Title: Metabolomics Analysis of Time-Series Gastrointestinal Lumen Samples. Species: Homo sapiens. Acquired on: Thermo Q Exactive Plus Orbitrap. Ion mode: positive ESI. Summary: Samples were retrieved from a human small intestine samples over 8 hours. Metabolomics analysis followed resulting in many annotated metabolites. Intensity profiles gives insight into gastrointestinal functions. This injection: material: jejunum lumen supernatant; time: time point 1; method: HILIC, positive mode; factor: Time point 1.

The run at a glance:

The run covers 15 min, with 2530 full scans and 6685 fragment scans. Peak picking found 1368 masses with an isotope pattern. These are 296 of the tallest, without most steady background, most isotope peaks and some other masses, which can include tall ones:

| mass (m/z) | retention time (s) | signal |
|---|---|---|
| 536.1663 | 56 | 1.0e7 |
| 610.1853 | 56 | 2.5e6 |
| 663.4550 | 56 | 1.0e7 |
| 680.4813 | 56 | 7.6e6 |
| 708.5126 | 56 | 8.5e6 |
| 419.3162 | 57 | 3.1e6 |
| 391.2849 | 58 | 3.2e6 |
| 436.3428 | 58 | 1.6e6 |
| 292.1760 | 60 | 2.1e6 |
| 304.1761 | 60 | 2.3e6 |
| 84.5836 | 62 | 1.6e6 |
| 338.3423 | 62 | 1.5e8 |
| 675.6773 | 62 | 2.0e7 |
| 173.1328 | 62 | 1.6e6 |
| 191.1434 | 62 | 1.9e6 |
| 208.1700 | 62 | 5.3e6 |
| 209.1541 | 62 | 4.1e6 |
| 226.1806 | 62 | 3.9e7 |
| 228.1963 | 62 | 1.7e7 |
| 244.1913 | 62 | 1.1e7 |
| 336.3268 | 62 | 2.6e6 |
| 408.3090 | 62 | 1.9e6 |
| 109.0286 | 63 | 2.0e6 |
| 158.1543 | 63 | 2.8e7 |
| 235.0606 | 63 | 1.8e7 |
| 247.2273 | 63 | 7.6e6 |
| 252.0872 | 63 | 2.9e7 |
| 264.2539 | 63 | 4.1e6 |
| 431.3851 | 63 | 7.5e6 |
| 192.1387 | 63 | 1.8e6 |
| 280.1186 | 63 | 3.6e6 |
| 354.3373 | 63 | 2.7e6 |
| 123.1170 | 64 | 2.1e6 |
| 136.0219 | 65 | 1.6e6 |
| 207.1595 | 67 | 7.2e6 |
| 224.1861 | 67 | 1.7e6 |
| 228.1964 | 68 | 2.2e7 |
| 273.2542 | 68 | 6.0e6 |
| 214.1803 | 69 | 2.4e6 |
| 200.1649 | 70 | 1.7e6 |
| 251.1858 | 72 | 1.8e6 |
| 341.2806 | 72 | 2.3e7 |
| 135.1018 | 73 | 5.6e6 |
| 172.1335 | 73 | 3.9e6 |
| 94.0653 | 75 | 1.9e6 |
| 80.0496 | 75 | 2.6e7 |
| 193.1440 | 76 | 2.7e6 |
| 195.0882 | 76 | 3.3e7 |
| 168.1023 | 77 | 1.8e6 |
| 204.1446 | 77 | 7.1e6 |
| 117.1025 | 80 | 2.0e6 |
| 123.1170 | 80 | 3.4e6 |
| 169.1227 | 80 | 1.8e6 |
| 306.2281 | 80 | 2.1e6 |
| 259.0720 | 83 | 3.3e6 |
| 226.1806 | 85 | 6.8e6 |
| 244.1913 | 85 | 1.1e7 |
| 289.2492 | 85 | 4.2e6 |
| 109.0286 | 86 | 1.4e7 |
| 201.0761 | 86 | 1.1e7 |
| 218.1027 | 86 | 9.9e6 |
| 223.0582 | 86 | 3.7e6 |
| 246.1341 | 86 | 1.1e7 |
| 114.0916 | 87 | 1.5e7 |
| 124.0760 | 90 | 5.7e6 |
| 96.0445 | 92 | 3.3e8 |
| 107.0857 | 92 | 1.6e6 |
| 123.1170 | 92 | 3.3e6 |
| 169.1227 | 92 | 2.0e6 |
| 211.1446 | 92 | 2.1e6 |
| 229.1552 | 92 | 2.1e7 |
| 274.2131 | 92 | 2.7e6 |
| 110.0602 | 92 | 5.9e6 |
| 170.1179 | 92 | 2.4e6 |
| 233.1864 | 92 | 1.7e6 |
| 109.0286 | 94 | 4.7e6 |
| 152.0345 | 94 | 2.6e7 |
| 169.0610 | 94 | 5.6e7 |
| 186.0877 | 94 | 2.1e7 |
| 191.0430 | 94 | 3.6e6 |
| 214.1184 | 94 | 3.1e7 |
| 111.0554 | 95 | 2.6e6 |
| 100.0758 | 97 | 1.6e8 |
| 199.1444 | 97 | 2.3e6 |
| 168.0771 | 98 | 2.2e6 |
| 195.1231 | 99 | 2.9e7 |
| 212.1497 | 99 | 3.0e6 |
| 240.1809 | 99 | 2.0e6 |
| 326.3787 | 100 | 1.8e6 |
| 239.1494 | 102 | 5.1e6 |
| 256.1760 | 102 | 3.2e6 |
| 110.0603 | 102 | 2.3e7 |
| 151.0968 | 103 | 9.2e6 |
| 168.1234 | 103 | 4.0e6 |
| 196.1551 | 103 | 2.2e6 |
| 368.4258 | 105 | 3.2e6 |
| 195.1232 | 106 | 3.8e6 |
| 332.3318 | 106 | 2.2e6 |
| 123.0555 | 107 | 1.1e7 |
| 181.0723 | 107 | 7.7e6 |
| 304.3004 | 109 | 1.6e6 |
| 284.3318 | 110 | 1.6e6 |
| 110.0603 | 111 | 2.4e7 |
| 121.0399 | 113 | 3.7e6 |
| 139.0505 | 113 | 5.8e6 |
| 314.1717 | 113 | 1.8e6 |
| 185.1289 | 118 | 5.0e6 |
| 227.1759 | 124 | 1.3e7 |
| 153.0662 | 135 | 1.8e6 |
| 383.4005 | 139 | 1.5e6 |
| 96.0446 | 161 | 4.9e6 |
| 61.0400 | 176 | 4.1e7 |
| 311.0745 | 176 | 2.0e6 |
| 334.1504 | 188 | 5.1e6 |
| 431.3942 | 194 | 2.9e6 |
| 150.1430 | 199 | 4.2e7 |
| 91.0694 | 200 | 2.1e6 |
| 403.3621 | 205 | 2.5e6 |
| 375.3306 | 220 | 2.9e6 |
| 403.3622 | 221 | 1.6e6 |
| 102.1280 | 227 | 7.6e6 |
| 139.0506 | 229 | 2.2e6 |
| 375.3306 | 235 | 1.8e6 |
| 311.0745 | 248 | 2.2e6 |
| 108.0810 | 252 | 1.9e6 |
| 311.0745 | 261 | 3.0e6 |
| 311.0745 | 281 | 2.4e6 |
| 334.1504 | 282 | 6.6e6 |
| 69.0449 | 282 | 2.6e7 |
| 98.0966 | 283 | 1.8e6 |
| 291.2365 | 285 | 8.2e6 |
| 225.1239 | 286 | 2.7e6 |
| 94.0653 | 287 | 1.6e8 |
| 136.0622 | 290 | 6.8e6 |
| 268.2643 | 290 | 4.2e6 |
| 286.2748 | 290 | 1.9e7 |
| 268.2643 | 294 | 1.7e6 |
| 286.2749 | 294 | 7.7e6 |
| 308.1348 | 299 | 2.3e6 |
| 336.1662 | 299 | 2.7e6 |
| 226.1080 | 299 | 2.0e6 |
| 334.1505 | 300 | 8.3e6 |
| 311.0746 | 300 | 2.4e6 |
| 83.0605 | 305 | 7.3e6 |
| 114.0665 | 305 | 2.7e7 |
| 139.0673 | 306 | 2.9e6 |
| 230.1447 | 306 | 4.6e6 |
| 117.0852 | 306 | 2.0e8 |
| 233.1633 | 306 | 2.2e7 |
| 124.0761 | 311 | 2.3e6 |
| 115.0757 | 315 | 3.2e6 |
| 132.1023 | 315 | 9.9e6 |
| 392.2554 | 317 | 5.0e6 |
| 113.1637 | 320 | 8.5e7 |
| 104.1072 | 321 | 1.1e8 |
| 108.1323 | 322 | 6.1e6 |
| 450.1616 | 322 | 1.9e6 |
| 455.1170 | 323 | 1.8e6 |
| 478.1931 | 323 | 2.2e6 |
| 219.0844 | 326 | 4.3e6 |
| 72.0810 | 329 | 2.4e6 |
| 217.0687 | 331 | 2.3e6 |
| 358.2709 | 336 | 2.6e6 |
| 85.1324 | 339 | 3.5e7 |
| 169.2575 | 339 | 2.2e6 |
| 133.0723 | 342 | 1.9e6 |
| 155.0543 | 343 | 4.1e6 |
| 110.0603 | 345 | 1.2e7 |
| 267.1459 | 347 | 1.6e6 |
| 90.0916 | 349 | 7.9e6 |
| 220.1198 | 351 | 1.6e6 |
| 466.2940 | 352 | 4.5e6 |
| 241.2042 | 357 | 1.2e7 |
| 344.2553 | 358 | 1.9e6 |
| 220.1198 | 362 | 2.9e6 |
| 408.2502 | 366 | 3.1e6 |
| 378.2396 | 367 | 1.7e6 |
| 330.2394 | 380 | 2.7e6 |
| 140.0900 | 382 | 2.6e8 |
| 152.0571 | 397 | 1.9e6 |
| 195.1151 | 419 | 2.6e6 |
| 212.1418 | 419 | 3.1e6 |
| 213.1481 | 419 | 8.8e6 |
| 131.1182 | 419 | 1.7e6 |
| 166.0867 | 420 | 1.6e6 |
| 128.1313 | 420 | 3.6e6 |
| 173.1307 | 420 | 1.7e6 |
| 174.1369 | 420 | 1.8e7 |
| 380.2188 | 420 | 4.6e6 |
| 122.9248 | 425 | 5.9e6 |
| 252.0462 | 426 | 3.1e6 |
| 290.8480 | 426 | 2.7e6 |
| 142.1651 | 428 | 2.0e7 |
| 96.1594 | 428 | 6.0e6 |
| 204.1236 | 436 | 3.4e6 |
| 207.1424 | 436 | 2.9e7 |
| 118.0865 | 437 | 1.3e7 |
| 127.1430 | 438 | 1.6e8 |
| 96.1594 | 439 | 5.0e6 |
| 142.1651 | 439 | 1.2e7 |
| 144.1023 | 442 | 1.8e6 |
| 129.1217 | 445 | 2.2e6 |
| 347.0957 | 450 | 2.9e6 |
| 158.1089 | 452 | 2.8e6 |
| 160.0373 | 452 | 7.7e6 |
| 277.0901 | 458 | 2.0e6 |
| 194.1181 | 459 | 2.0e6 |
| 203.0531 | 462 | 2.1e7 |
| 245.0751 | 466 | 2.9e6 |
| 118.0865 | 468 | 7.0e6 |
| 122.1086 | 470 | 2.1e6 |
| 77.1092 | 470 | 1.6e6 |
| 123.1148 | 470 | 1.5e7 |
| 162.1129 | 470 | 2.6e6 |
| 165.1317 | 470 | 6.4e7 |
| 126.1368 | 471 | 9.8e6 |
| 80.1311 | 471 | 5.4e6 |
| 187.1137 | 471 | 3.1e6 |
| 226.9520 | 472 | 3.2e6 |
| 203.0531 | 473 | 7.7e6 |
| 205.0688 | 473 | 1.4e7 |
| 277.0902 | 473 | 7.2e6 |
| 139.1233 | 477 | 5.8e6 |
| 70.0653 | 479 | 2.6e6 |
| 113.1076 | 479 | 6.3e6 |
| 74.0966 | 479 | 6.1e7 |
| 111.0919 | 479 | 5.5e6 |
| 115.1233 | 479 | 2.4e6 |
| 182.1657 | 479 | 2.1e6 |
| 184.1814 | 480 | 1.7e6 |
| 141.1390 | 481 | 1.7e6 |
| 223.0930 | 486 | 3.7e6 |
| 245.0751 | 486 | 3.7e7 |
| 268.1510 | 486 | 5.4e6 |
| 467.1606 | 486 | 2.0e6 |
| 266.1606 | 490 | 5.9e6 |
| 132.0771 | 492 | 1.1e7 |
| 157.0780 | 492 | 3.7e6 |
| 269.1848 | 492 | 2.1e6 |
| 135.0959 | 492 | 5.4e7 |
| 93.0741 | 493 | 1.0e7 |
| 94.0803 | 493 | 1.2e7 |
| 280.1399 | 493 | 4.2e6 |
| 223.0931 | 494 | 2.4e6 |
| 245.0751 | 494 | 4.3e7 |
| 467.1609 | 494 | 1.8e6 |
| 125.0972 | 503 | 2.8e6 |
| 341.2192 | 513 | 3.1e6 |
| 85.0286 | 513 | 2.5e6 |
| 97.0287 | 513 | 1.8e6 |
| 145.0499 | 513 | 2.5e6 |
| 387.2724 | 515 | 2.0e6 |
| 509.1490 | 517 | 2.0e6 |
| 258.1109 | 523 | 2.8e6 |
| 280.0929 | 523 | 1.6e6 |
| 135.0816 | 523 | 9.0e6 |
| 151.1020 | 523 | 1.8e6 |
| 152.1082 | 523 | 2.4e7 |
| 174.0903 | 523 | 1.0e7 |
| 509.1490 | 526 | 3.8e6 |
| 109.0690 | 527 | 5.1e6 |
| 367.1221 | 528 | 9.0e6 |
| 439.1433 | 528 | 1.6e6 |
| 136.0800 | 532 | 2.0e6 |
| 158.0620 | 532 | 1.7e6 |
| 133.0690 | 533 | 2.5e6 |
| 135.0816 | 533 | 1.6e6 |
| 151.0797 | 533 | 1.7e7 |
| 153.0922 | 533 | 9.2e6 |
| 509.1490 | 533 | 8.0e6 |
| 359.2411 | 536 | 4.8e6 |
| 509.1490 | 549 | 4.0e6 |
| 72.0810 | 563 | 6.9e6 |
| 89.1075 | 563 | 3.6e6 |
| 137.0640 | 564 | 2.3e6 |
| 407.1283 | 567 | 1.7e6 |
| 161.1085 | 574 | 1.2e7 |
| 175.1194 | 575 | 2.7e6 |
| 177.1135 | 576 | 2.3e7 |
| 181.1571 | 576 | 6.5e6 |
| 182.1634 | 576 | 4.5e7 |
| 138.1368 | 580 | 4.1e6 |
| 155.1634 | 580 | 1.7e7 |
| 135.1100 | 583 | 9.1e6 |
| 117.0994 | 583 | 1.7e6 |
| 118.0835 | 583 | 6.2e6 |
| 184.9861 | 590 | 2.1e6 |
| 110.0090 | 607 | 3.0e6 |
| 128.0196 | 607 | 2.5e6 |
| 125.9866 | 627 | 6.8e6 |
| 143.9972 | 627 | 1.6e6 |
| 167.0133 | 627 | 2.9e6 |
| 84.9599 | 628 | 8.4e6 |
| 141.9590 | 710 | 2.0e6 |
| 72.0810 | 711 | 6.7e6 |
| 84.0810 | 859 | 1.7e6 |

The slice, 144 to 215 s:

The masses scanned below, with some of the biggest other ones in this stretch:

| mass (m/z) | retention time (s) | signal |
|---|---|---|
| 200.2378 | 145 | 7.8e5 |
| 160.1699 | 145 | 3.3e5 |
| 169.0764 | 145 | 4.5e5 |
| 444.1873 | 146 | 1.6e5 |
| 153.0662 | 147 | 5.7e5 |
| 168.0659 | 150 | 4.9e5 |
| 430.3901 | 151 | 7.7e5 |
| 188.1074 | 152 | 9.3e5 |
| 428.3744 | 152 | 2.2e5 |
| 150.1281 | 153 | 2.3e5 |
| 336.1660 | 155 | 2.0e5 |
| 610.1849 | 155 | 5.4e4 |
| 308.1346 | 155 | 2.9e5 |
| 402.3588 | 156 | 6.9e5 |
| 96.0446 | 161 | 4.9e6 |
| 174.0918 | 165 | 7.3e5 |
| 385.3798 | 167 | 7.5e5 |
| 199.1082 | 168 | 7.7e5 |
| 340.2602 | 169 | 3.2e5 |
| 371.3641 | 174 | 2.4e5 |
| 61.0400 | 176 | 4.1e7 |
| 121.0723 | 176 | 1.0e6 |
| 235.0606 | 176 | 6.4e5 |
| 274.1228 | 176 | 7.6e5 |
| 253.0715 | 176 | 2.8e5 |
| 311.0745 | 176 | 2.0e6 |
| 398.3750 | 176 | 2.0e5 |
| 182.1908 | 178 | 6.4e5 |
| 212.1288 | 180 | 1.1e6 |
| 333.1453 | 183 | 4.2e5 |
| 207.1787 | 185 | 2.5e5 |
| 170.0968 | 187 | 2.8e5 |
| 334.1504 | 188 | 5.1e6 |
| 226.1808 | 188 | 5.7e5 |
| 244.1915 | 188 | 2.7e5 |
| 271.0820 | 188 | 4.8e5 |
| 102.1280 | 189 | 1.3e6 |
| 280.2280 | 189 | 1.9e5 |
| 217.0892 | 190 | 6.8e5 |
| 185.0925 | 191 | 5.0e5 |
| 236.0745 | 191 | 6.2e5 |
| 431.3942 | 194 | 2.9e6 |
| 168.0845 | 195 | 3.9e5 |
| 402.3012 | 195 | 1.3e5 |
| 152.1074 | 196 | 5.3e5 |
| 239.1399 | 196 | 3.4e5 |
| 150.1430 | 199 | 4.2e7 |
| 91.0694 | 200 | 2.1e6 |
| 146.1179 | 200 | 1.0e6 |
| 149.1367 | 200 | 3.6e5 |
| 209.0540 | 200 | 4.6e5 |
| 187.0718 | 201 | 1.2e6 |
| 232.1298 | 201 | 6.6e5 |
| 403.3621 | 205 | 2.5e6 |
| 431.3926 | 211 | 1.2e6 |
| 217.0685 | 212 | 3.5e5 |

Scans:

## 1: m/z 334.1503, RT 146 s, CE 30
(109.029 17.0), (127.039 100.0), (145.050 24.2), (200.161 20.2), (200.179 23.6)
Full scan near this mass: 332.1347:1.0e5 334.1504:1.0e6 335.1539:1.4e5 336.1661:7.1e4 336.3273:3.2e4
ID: Ion formula probably C14H24NO8+. Confidence 0.54.
Peak assignments:
  109.029 C6H5O2+
  127.039 C6H7O3+
  145.050 C6H9O4+ (loss of C8H15NO4)

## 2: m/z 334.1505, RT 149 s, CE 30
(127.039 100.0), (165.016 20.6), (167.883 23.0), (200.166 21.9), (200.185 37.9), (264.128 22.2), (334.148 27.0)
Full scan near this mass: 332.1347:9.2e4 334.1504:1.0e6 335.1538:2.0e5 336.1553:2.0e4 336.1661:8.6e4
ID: Ion formula probably C14H24NO8+. This scan alone may not settle the call.

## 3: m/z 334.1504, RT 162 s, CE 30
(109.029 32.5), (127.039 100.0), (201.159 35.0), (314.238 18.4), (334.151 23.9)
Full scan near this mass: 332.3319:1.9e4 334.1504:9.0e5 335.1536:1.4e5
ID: Ion formula probably C14H24NO8+. Confidence 0.83.
Peak assignments:
  109.029 C6H5O2+
  127.039 C6H7O3+
  334.151 C14H24NO8+ (precursor)

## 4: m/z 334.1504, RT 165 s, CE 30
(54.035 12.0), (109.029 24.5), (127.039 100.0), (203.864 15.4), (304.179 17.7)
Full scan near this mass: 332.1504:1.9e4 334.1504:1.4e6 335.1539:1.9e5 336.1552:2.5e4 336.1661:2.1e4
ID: Ion formula probably C14H24NO8+. Confidence 0.89.
Peak assignments:
  54.035 C3H4N+
  109.029 C6H5O2+
  127.039 C6H7O3+
Candidates, with the chance of each:
  0.14 COC1OC(COC(=O)CNC(=O)OC(C)(C)C)C(O)C(O)C1O as [M+H-H2O]+
  0.05 CCNC1OC(COC(C)=O)C(OC(C)=O)C(O)C1OC(C)=O as [M+H]+
  0.04 COCC1OC(OC)C(NC(C)=O)C(OC(C)=O)C1OC(C)=O as [M+H]+
  0.77 something else

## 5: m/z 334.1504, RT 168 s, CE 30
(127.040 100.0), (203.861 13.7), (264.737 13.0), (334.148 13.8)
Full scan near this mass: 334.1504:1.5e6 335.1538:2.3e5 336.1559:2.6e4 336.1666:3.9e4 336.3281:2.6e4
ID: Ion formula probably C14H24NO8+. Confidence 0.71.
Peak assignments:
  127.040 C6H7O3+
  334.148 C14H24NO8+ (precursor)

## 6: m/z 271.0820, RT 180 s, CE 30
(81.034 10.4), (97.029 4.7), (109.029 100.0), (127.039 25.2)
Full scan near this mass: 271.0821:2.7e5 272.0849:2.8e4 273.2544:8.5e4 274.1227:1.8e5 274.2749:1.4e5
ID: The ion is C12H15O7+. Confidence 1.00. Class: Carboxylic acids and derivatives.
Peak assignments:
  81.034 C5H5O+ (loss of C7H10O6)
  97.029 C5H5O2+ (loss of C7H10O5)
  109.029 C6H5O2+ (loss of C6H10O5)
  127.039 C6H7O3+ (loss of C6H8O4)

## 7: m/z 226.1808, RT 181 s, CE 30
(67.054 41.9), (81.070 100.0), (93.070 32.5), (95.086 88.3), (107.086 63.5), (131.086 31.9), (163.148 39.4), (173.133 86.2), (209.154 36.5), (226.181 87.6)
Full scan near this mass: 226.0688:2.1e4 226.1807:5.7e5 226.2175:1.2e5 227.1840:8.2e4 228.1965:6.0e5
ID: The ion is C13H24NO2+. Confidence 1.00.
Peak assignments:
  67.054 C5H7+ (loss of C8H17NO2)
  81.070 C6H9+ (loss of C7H15NO2)
  93.070 C7H9+ (loss of C6H15NO2)
  95.086 C7H11+ (loss of C6H13NO2)
  107.086 C8H11+ (loss of C5H13NO2)
  131.086 C10H11+
  163.148 C12H19+ (loss of CH5NO2)
  173.133 C13H17+ (loss of 2 H2O + NH3)
  209.154 C13H21O2+ (loss of NH3)
  226.181 C13H24NO2+ (precursor)

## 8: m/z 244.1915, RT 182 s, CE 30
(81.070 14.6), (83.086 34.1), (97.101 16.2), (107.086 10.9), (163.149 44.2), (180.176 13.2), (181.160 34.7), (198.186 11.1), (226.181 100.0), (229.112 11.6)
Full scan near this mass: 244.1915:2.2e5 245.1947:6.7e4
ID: Likely formula C13H25NO3 ([M+H]+, ion C13H26NO3+). Confidence 0.94. Class: Fatty Acyls.
Peak assignments:
  81.070 C6H9+ (loss of C7H17NO3)
  83.086 C6H11+ (loss of C7H15NO3)
  97.101 C7H13+ (loss of C6H13NO3)
  107.086 C8H11+
  163.149 C12H19+
  180.176 C12H22N+ (loss of CH2O2 + H2O)
  181.160 C12H21O+ (loss of CH5NO2)
  198.186 C12H24NO+ (loss of CH2O2)
  226.181 C13H24NO2+ (loss of H2O)
Candidates for C13H25NO3 [M+H]+, with the chance of each:
  0.16 12-formamidododecanoic acid, O=CNCCCCCCCCCCCC(=O)O
  0.09 N-Undecanoylglycine, CCCCCCCCCCC(=O)NCC(=O)O
  0.03 13-amino-13-oxotridecanoic acid, NC(=O)CCCCCCCCCCCC(=O)O (in silico)
  0.72 something else

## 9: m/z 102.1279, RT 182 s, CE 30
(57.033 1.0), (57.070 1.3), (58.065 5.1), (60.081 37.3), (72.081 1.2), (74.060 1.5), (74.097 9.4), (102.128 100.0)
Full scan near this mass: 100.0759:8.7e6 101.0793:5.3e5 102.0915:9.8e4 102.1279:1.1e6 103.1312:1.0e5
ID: The ion is C6H16N+. Confidence 1.00. Class: Organonitrogen compounds.
Peak assignments:
  58.065 C3H8N+ (loss of C3H8)
  60.081 C3H10N+ (loss of C3H6)
  74.097 C4H12N+ (loss of C2H4)
  102.128 C6H16N+ (precursor)

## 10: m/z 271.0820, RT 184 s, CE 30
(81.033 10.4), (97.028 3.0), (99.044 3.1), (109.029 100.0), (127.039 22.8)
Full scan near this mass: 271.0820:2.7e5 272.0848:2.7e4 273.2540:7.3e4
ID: The ion is C12H15O7+. Confidence 1.00. Class: Carboxylic acids and derivatives.
Peak assignments:
  81.033 C5H5O+ (loss of C7H10O6)
  109.029 C6H5O2+ (loss of C6H10O5)
  127.039 C6H7O3+ (loss of C6H8O4)

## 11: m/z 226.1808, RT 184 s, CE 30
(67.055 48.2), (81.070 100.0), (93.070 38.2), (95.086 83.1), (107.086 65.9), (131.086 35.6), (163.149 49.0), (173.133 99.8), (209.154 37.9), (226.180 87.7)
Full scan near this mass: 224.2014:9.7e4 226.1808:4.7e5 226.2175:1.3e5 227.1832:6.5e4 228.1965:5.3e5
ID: The ion is C13H24NO2+. Confidence 1.00.
Peak assignments:
  67.055 C5H7+ (loss of C8H17NO2)
  81.070 C6H9+ (loss of C7H15NO2)
  93.070 C7H9+ (loss of C6H15NO2)
  95.086 C7H11+ (loss of C6H13NO2)
  107.086 C8H11+ (loss of C5H13NO2)
  131.086 C10H11+
  163.149 C12H19+ (loss of CH5NO2)
  173.133 C13H17+ (loss of 2 H2O + NH3)
  209.154 C13H21O2+ (loss of NH3)
  226.180 C13H24NO2+ (precursor)

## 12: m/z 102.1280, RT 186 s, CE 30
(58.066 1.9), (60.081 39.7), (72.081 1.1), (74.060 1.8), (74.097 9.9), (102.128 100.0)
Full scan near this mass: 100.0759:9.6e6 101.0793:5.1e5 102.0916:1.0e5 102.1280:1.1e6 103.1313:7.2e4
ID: The ion is C6H16N+. Confidence 1.00. Class: Organonitrogen compounds.
Peak assignments:
  58.066 C3H8N+ (loss of C3H8)
  60.081 C3H10N+ (loss of C3H6)
  74.097 C4H12N+ (loss of C2H4)
  102.128 C6H16N+ (precursor)

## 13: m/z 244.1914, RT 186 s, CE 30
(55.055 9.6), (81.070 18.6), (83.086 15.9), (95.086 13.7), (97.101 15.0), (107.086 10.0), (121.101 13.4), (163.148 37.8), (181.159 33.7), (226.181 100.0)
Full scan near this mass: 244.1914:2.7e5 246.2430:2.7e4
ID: Likely formula C13H25NO3 ([M+H]+, ion C13H26NO3+). Confidence 0.95.
Peak assignments:
  55.055 C4H7+ (loss of C9H19NO3)
  81.070 C6H9+ (loss of C7H17NO3)
  83.086 C6H11+ (loss of C7H15NO3)
  95.086 C7H11+ (loss of C6H15NO3)
  97.101 C7H13+ (loss of C6H13NO3)
  107.086 C8H11+
  121.101 C9H13+
  163.148 C12H19+
  181.159 C12H21O+ (loss of CH5NO2)
  226.181 C13H24NO2+ (loss of H2O)
Candidates for C13H25NO3 [M+H]+, with the chance of each:
  0.16 12-formamidododecanoic acid, O=CNCCCCCCCCCCCC(=O)O
  0.09 N-Undecanoylglycine, CCCCCCCCCCC(=O)NCC(=O)O
  0.03 13-amino-13-oxotridecanoic acid, NC(=O)CCCCCCCCCCCC(=O)O (in silico)
  0.72 something else

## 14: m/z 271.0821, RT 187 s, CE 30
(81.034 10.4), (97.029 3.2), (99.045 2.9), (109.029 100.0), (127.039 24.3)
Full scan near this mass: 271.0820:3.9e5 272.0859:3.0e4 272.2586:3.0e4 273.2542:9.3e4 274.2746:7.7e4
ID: The ion is C12H15O7+. Confidence 1.00. Class: Carboxylic acids and derivatives.
Peak assignments:
  81.034 C5H5O+ (loss of C7H10O6)
  109.029 C6H5O2+ (loss of C6H10O5)
  127.039 C6H7O3+ (loss of C6H8O4)

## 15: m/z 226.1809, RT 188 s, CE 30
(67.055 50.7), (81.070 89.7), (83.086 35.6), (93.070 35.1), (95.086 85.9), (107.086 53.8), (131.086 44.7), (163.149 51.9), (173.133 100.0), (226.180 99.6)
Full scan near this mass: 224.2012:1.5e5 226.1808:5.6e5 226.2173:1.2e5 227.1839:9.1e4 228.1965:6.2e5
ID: The ion is C13H24NO2+. Confidence 1.00.
Peak assignments:
  67.055 C5H7+ (loss of C8H17NO2)
  81.070 C6H9+ (loss of C7H15NO2)
  83.086 C6H11+ (loss of C7H13NO2)
  93.070 C7H9+ (loss of C6H15NO2)
  95.086 C7H11+ (loss of C6H13NO2)
  107.086 C8H11+ (loss of C5H13NO2)
  131.086 C10H11+
  163.149 C12H19+ (loss of CH5NO2)
  173.133 C13H17+ (loss of 2 H2O + NH3)
  226.180 C13H24NO2+ (precursor)

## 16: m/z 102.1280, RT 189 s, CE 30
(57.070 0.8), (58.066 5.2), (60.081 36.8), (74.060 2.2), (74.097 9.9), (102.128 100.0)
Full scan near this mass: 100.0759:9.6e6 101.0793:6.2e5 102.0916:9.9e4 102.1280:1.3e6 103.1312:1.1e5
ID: The ion is C6H16N+. Confidence 1.00. Class: Organonitrogen compounds.
Peak assignments:
  58.066 C3H8N+ (loss of C3H8)
  60.081 C3H10N+ (loss of C3H6)
  74.097 C4H12N+ (loss of C2H4)
  102.128 C6H16N+ (precursor)

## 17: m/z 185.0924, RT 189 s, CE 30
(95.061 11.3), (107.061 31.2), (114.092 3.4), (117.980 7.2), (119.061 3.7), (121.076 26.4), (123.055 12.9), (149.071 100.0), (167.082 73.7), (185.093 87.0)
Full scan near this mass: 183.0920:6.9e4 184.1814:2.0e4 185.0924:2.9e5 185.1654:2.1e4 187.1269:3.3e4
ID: Likely formula C8H12N2O3 ([M+H]+, ion C8H13N2O3+). Confidence 0.89.
Peak assignments:
  95.061 C5H7N2+ (loss of C3H6O3)
  107.061 C6H7N2+ (loss of C2H6O3)
  121.076 C7H9N2+ (loss of CH2O2 + H2O)
  123.055 C6H7N2O+ (loss of C2H6O2)
  149.071 C8H9N2O+ (loss of 2 H2O)
  167.082 C8H11N2O2+ (loss of H2O)
  185.093 C8H13N2O3+ (precursor)

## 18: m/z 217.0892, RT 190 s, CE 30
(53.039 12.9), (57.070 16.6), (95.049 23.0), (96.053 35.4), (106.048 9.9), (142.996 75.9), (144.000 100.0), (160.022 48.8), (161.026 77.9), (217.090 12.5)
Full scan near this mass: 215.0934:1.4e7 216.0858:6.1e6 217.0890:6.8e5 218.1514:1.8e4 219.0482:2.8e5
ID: Probably not a sample metabolite as such: magnesium adduct ion, MgC4H16N3O4Na+. Confidence 0.55.

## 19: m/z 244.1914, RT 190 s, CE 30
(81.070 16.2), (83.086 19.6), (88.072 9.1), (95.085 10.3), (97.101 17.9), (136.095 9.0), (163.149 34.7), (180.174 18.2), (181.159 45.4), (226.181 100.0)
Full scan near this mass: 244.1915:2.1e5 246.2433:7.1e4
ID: Likely formula C13H25NO3 ([M+H]+, ion C13H26NO3+). Confidence 0.96. Class: Fatty Acyls.
Peak assignments:
  81.070 C6H9+ (loss of C7H17NO3)
  83.086 C6H11+ (loss of C7H15NO3)
  95.085 C7H11+ (loss of C6H15NO3)
  97.101 C7H13+ (loss of C6H13NO3)
  163.149 C12H19+
  180.174 C12H22N+ (loss of CH2O2 + H2O)
  181.159 C12H21O+ (loss of CH5NO2)
  226.181 C13H24NO2+ (loss of H2O)
Candidates for C13H25NO3 [M+H]+, with the chance of each:
  0.16 12-formamidododecanoic acid, O=CNCCCCCCCCCCCC(=O)O
  0.09 N-Undecanoylglycine, CCCCCCCCCCC(=O)NCC(=O)O
  0.03 13-amino-13-oxotridecanoic acid, NC(=O)CCCCCCCCCCCC(=O)O (in silico)
  0.72 something else

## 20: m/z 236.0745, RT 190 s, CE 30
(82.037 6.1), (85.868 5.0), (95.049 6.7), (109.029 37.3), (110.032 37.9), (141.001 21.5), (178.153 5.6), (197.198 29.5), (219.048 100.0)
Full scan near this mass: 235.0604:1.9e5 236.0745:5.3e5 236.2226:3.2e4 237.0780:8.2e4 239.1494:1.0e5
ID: [M+NH4]+ of C12H10O2S, probably Diphenylsulfone, O=S(=O)(c1ccccc1)c1ccccc1. Confidence 0.70.
Peak assignments:
  95.049 C6H7O+ (loss of C6H7NOS)
  109.029 C6H5O2+ (loss of C6H9NS)
  141.001 C6H5O2S+ (loss of C6H9N)
  219.048 C12H11O2S+ (loss of NH3)
Candidates for C12H10O2S [M+NH4]+, with the chance of each:
  0.70 Diphenylsulfone, O=S(=O)(c1ccccc1)c1ccccc1
  0.30 something else

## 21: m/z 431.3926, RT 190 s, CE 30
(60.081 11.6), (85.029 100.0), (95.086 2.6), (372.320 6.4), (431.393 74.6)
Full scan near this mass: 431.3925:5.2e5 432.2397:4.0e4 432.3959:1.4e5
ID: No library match. Formula: undetermined. Low-mass fragments fit 85.029 C4H5O2+, 60.081 C3H10N+. Often a marker: 85.029 (the acylcarnitine marker); isomers are possible.

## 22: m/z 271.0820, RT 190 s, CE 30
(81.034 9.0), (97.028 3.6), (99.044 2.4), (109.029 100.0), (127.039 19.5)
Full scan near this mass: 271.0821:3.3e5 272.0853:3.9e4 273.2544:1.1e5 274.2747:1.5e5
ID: The ion is C12H15O7+. Confidence 1.00.
Peak assignments:
  81.034 C5H5O+ (loss of C7H10O6)
  109.029 C6H5O2+ (loss of C6H10O5)
  127.039 C6H7O3+ (loss of C6H8O4)

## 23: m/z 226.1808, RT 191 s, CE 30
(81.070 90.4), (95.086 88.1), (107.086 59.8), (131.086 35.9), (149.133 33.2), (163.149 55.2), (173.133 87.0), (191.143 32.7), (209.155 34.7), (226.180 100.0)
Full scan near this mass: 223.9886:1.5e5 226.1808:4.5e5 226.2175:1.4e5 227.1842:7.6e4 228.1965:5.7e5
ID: The ion is C13H24NO2+. Confidence 1.00.
Peak assignments:
  81.070 C6H9+ (loss of C7H15NO2)
  95.086 C7H11+ (loss of C6H13NO2)
  107.086 C8H11+ (loss of C5H13NO2)
  131.086 C10H11+
  149.133 C11H17+ (loss of C2H7NO2)
  163.149 C12H19+ (loss of CH5NO2)
  173.133 C13H17+ (loss of 2 H2O + NH3)
  191.143 C13H19O+ (loss of H2O + NH3)
  209.155 C13H21O2+ (loss of NH3)
  226.180 C13H24NO2+ (precursor)

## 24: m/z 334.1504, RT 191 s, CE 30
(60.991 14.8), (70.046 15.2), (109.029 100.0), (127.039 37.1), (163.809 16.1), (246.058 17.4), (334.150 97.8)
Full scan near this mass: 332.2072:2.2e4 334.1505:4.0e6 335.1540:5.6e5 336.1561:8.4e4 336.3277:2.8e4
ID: Ion formula probably C14H24NO8+. Confidence 0.57.
Peak assignments:
  109.029 C6H5O2+
  127.039 C6H7O3+
  334.150 C14H24NO8+ (precursor)
Candidates for C14H25NO9 [M+H-H2O]+, with the chance of each:
  0.42 COC1OC(COC(=O)CNC(=O)OC(C)(C)C)C(O)C(O)C1O
  0.58 something else

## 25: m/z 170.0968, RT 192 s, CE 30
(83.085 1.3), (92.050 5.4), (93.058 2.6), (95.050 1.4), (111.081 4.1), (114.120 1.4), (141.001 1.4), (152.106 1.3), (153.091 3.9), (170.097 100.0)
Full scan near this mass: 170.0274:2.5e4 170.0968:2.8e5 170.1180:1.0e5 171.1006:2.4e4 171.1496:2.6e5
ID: The ion is C12H12N+.

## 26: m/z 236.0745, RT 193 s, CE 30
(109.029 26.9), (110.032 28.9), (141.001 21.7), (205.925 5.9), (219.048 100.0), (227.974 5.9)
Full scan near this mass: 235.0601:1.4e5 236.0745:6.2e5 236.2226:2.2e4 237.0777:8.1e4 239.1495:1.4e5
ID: [M+NH4]+ of C12H10O2S, probably Diphenylsulfone, O=S(=O)(c1ccccc1)c1ccccc1. Confidence 0.71.
Peak assignments:
  109.029 C6H5O2+ (loss of C6H9NS)
  141.001 C6H5O2S+ (loss of C6H9N)
  219.048 C12H11O2S+ (loss of NH3)
Candidates for C12H10O2S [M+NH4]+, with the chance of each:
  0.71 Diphenylsulfone, O=S(=O)(c1ccccc1)c1ccccc1
  0.29 something else

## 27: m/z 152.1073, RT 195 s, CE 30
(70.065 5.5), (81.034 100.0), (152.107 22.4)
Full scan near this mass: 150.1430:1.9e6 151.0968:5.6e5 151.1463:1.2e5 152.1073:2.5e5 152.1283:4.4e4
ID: The ion is C9H14NO+. Confidence 1.00.
Peak assignments:
  70.065 C4H8N+ (loss of C5H6O)
  81.034 C5H5O+ (loss of C4H9N)
  152.107 C9H14NO+ (precursor)

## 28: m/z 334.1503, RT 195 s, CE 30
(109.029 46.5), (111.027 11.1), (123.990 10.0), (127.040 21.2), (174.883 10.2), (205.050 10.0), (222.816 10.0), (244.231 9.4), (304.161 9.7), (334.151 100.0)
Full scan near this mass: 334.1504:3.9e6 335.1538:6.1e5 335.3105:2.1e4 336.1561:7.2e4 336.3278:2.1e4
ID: Ion formula probably C14H24NO8+. This scan alone may not settle the call. Confidence 0.79.
Peak assignments:
  109.029 C6H5O2+
  127.040 C6H7O3+
  205.050 C11H9O4+
  334.151 C14H24NO8+ (precursor)

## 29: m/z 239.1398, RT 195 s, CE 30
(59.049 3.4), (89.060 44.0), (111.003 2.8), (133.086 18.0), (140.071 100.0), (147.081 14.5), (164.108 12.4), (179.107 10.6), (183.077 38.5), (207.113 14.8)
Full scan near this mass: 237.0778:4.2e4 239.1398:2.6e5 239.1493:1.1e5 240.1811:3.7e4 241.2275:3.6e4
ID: Likely formula C12H18N2O3 ([M+H]+, ion C12H19N2O3+). Confidence 0.99. Class: Diazines.
Peak assignments:
  140.071 C7H10NO2+ (loss of C5H9NO)
  147.081 C10H11O+ (loss of C2H8N2O2)
  164.108 C10H14NO+ (loss of C2H5NO2)
  179.107 C11H15O2+ (loss of CH4N2O)
  183.077 C8H11N2O3+ (loss of C4H8)
  207.113 C11H15N2O2+ (loss of CH4O)
Candidates for C12H18N2O3 [M+H]+, with the chance of each:
  0.22 Nealbarbital, C=CCC1(CC(C)(C)C)C(=O)NC(=O)NC1=O
  0.08 C=C(C)CC1(C(C)CC)C(=O)NC(=O)NC1=O
  0.06 5-butan-2-yl-5-[(E)-but-2-enyl]-1,3-diazinane-2,4,6-trione, CC=CCC1(C(C)CC)C(=O)N=C(O)NC1=O
  0.64 something else

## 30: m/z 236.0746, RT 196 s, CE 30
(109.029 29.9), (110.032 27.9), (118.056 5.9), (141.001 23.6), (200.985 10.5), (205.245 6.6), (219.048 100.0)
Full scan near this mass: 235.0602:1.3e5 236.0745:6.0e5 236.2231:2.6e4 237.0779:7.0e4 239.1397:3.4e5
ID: [M+NH4]+ of C12H10O2S, probably Diphenylsulfone, O=S(=O)(c1ccccc1)c1ccccc1. Confidence 0.71.
Peak assignments:
  109.029 C6H5O2+ (loss of C6H9NS)
  141.001 C6H5O2S+ (loss of C6H9N)
  219.048 C12H11O2S+ (loss of NH3)
Candidates for C12H10O2S [M+NH4]+, with the chance of each:
  0.71 Diphenylsulfone, O=S(=O)(c1ccccc1)c1ccccc1
  0.29 something else

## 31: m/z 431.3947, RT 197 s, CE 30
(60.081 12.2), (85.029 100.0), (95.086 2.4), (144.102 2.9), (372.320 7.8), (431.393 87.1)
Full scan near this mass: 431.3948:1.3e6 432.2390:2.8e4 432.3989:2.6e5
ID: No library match. Formula: undetermined. Low-mass fragments fit 85.029 C4H5O2+, 60.081 C3H10N+. Often a marker: 85.029 (the acylcarnitine marker); isomers are possible.

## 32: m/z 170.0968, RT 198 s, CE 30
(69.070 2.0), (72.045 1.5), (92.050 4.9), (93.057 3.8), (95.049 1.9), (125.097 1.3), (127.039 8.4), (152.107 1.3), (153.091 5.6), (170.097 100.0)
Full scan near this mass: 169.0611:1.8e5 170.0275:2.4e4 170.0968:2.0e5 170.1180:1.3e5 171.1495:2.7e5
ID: The ion is C12H12N+.

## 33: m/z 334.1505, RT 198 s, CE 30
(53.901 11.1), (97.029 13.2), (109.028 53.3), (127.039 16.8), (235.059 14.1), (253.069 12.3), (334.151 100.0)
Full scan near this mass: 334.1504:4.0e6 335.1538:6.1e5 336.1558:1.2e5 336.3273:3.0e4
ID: Ion formula probably C14H24NO8+. Confidence 0.55.
Peak assignments:
  97.029 C5H5O2+
  109.028 C6H5O2+
  127.039 C6H7O3+
  334.151 C14H24NO8+ (precursor)

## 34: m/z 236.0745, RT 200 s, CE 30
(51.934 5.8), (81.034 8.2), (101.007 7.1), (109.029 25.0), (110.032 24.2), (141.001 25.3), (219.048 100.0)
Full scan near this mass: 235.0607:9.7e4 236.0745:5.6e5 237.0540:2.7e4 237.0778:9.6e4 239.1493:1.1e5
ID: [M+NH4]+ of C12H10O2S, probably Diphenylsulfone, O=S(=O)(c1ccccc1)c1ccccc1. Confidence 0.72.
Peak assignments:
  81.034 C5H5O+ (loss of C7H9NOS)
  109.029 C6H5O2+ (loss of C6H9NS)
  141.001 C6H5O2S+ (loss of C6H9N)
  219.048 C12H11O2S+ (loss of NH3)
Candidates for C12H10O2S [M+NH4]+, with the chance of each:
  0.72 Diphenylsulfone, O=S(=O)(c1ccccc1)c1ccccc1
  0.28 something else

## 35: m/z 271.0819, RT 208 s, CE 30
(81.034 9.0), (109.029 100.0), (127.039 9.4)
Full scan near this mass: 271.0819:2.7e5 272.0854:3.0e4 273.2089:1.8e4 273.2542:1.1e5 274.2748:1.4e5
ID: The ion is C12H15O7+. Confidence 1.00. Class: Carboxylic acids and derivatives.
Peak assignments:
  81.034 C5H5O+ (loss of C7H10O6)
  109.029 C6H5O2+ (loss of C6H10O5)
  127.039 C6H7O3+ (loss of C6H8O4)

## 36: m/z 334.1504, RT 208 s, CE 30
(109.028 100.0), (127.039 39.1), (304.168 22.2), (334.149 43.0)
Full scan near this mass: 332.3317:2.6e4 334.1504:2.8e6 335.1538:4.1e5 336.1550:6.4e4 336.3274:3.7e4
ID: The ion is C14H24NO8+. Confidence 0.91.
Peak assignments:
  109.028 C6H5O2+
  127.039 C6H7O3+
  334.149 C14H24NO8+ (precursor)
Candidates, with the chance of each:
  0.37 COC1OC(COC(=O)CNC(=O)OC(C)(C)C)C(O)C(O)C1O as [M+H-H2O]+
  0.11 CCCC(=O)NC1C(O)OC(COC(C)=O)C(OC(C)=O)C1O as [M+H]+
  0.09 COCC1OC(OC)C(NC(C)=O)C(OC(C)=O)C1OC(C)=O as [M+H]+
  0.43 something else

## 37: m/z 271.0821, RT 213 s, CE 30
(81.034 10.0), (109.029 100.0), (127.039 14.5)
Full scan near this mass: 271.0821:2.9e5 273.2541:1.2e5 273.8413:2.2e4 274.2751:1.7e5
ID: The ion is C12H15O7+. Confidence 1.00. Class: Carboxylic acids and derivatives.
Peak assignments:
  81.034 C5H5O+ (loss of C7H10O6)
  109.029 C6H5O2+ (loss of C6H10O5)
  127.039 C6H7O3+ (loss of C6H8O4)

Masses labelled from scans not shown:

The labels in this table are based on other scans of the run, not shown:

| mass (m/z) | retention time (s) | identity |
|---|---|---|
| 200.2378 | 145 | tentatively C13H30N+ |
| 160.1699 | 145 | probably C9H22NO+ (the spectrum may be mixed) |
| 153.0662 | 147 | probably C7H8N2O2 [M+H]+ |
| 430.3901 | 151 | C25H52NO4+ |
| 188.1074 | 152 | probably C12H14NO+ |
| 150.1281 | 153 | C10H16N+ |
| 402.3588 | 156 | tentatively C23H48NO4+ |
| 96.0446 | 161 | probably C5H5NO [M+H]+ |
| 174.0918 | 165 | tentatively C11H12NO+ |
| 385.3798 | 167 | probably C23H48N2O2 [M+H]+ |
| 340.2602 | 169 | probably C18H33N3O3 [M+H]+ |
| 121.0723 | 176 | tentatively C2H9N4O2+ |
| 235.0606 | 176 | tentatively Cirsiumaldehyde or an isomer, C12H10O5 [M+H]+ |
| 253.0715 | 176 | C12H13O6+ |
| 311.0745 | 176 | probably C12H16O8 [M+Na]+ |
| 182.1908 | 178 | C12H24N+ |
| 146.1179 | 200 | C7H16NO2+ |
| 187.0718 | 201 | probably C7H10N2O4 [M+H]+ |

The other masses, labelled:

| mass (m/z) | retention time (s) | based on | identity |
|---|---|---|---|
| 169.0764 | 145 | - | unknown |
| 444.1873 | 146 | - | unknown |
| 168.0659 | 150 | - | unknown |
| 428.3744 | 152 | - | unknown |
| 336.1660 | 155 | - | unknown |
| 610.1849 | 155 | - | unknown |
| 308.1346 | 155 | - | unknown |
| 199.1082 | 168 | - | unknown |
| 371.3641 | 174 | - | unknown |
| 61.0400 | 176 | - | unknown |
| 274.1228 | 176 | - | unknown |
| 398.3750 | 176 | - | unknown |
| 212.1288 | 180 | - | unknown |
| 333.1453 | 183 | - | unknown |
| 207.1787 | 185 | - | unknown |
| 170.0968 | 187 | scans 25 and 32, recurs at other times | probably C12H12N+ (perhaps background, or a peak's tail) |
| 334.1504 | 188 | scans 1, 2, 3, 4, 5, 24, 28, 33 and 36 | tentatively C14H24NO8+ |
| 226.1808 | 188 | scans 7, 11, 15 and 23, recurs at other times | C13H24NO2+ (perhaps background, or a peak's tail) |
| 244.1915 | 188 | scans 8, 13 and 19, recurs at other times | probably C13H25NO3 [M+H]+ (perhaps background, or a peak's tail) |
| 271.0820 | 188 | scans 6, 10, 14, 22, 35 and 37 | C12H15O7+ |
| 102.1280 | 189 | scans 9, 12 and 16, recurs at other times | C6H16N+ (perhaps background, or a peak's tail) |
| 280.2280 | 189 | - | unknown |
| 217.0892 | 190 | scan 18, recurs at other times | probably a magnesium adduct ion (perhaps background, or a peak's tail) |
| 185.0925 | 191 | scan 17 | probably C8H12N2O3 [M+H]+ |
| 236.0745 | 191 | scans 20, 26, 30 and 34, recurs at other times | likely Diphenylsulfone, C12H10O2S [M+NH4]+, usually a lab contaminant (perhaps background, or a peak's tail) |
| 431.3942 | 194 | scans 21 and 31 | unknown |
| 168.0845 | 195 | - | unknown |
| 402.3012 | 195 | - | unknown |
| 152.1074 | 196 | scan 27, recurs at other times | C9H14NO+ (perhaps background, or a peak's tail) |
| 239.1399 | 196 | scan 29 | probably C12H18N2O3 [M+H]+ |
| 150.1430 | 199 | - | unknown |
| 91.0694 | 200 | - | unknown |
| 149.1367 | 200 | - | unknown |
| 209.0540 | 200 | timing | probably [M+Na]+ of the molecule that gives 187.0718 (C7H10N2O4) |
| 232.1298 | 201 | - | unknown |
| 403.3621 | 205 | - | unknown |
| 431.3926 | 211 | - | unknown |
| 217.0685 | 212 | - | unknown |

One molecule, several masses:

- At 201 s, 2 masses probably come from one molecule, C7H10N2O4: 187.0718 [M+H]+ and 209.0540 [M+Na]+.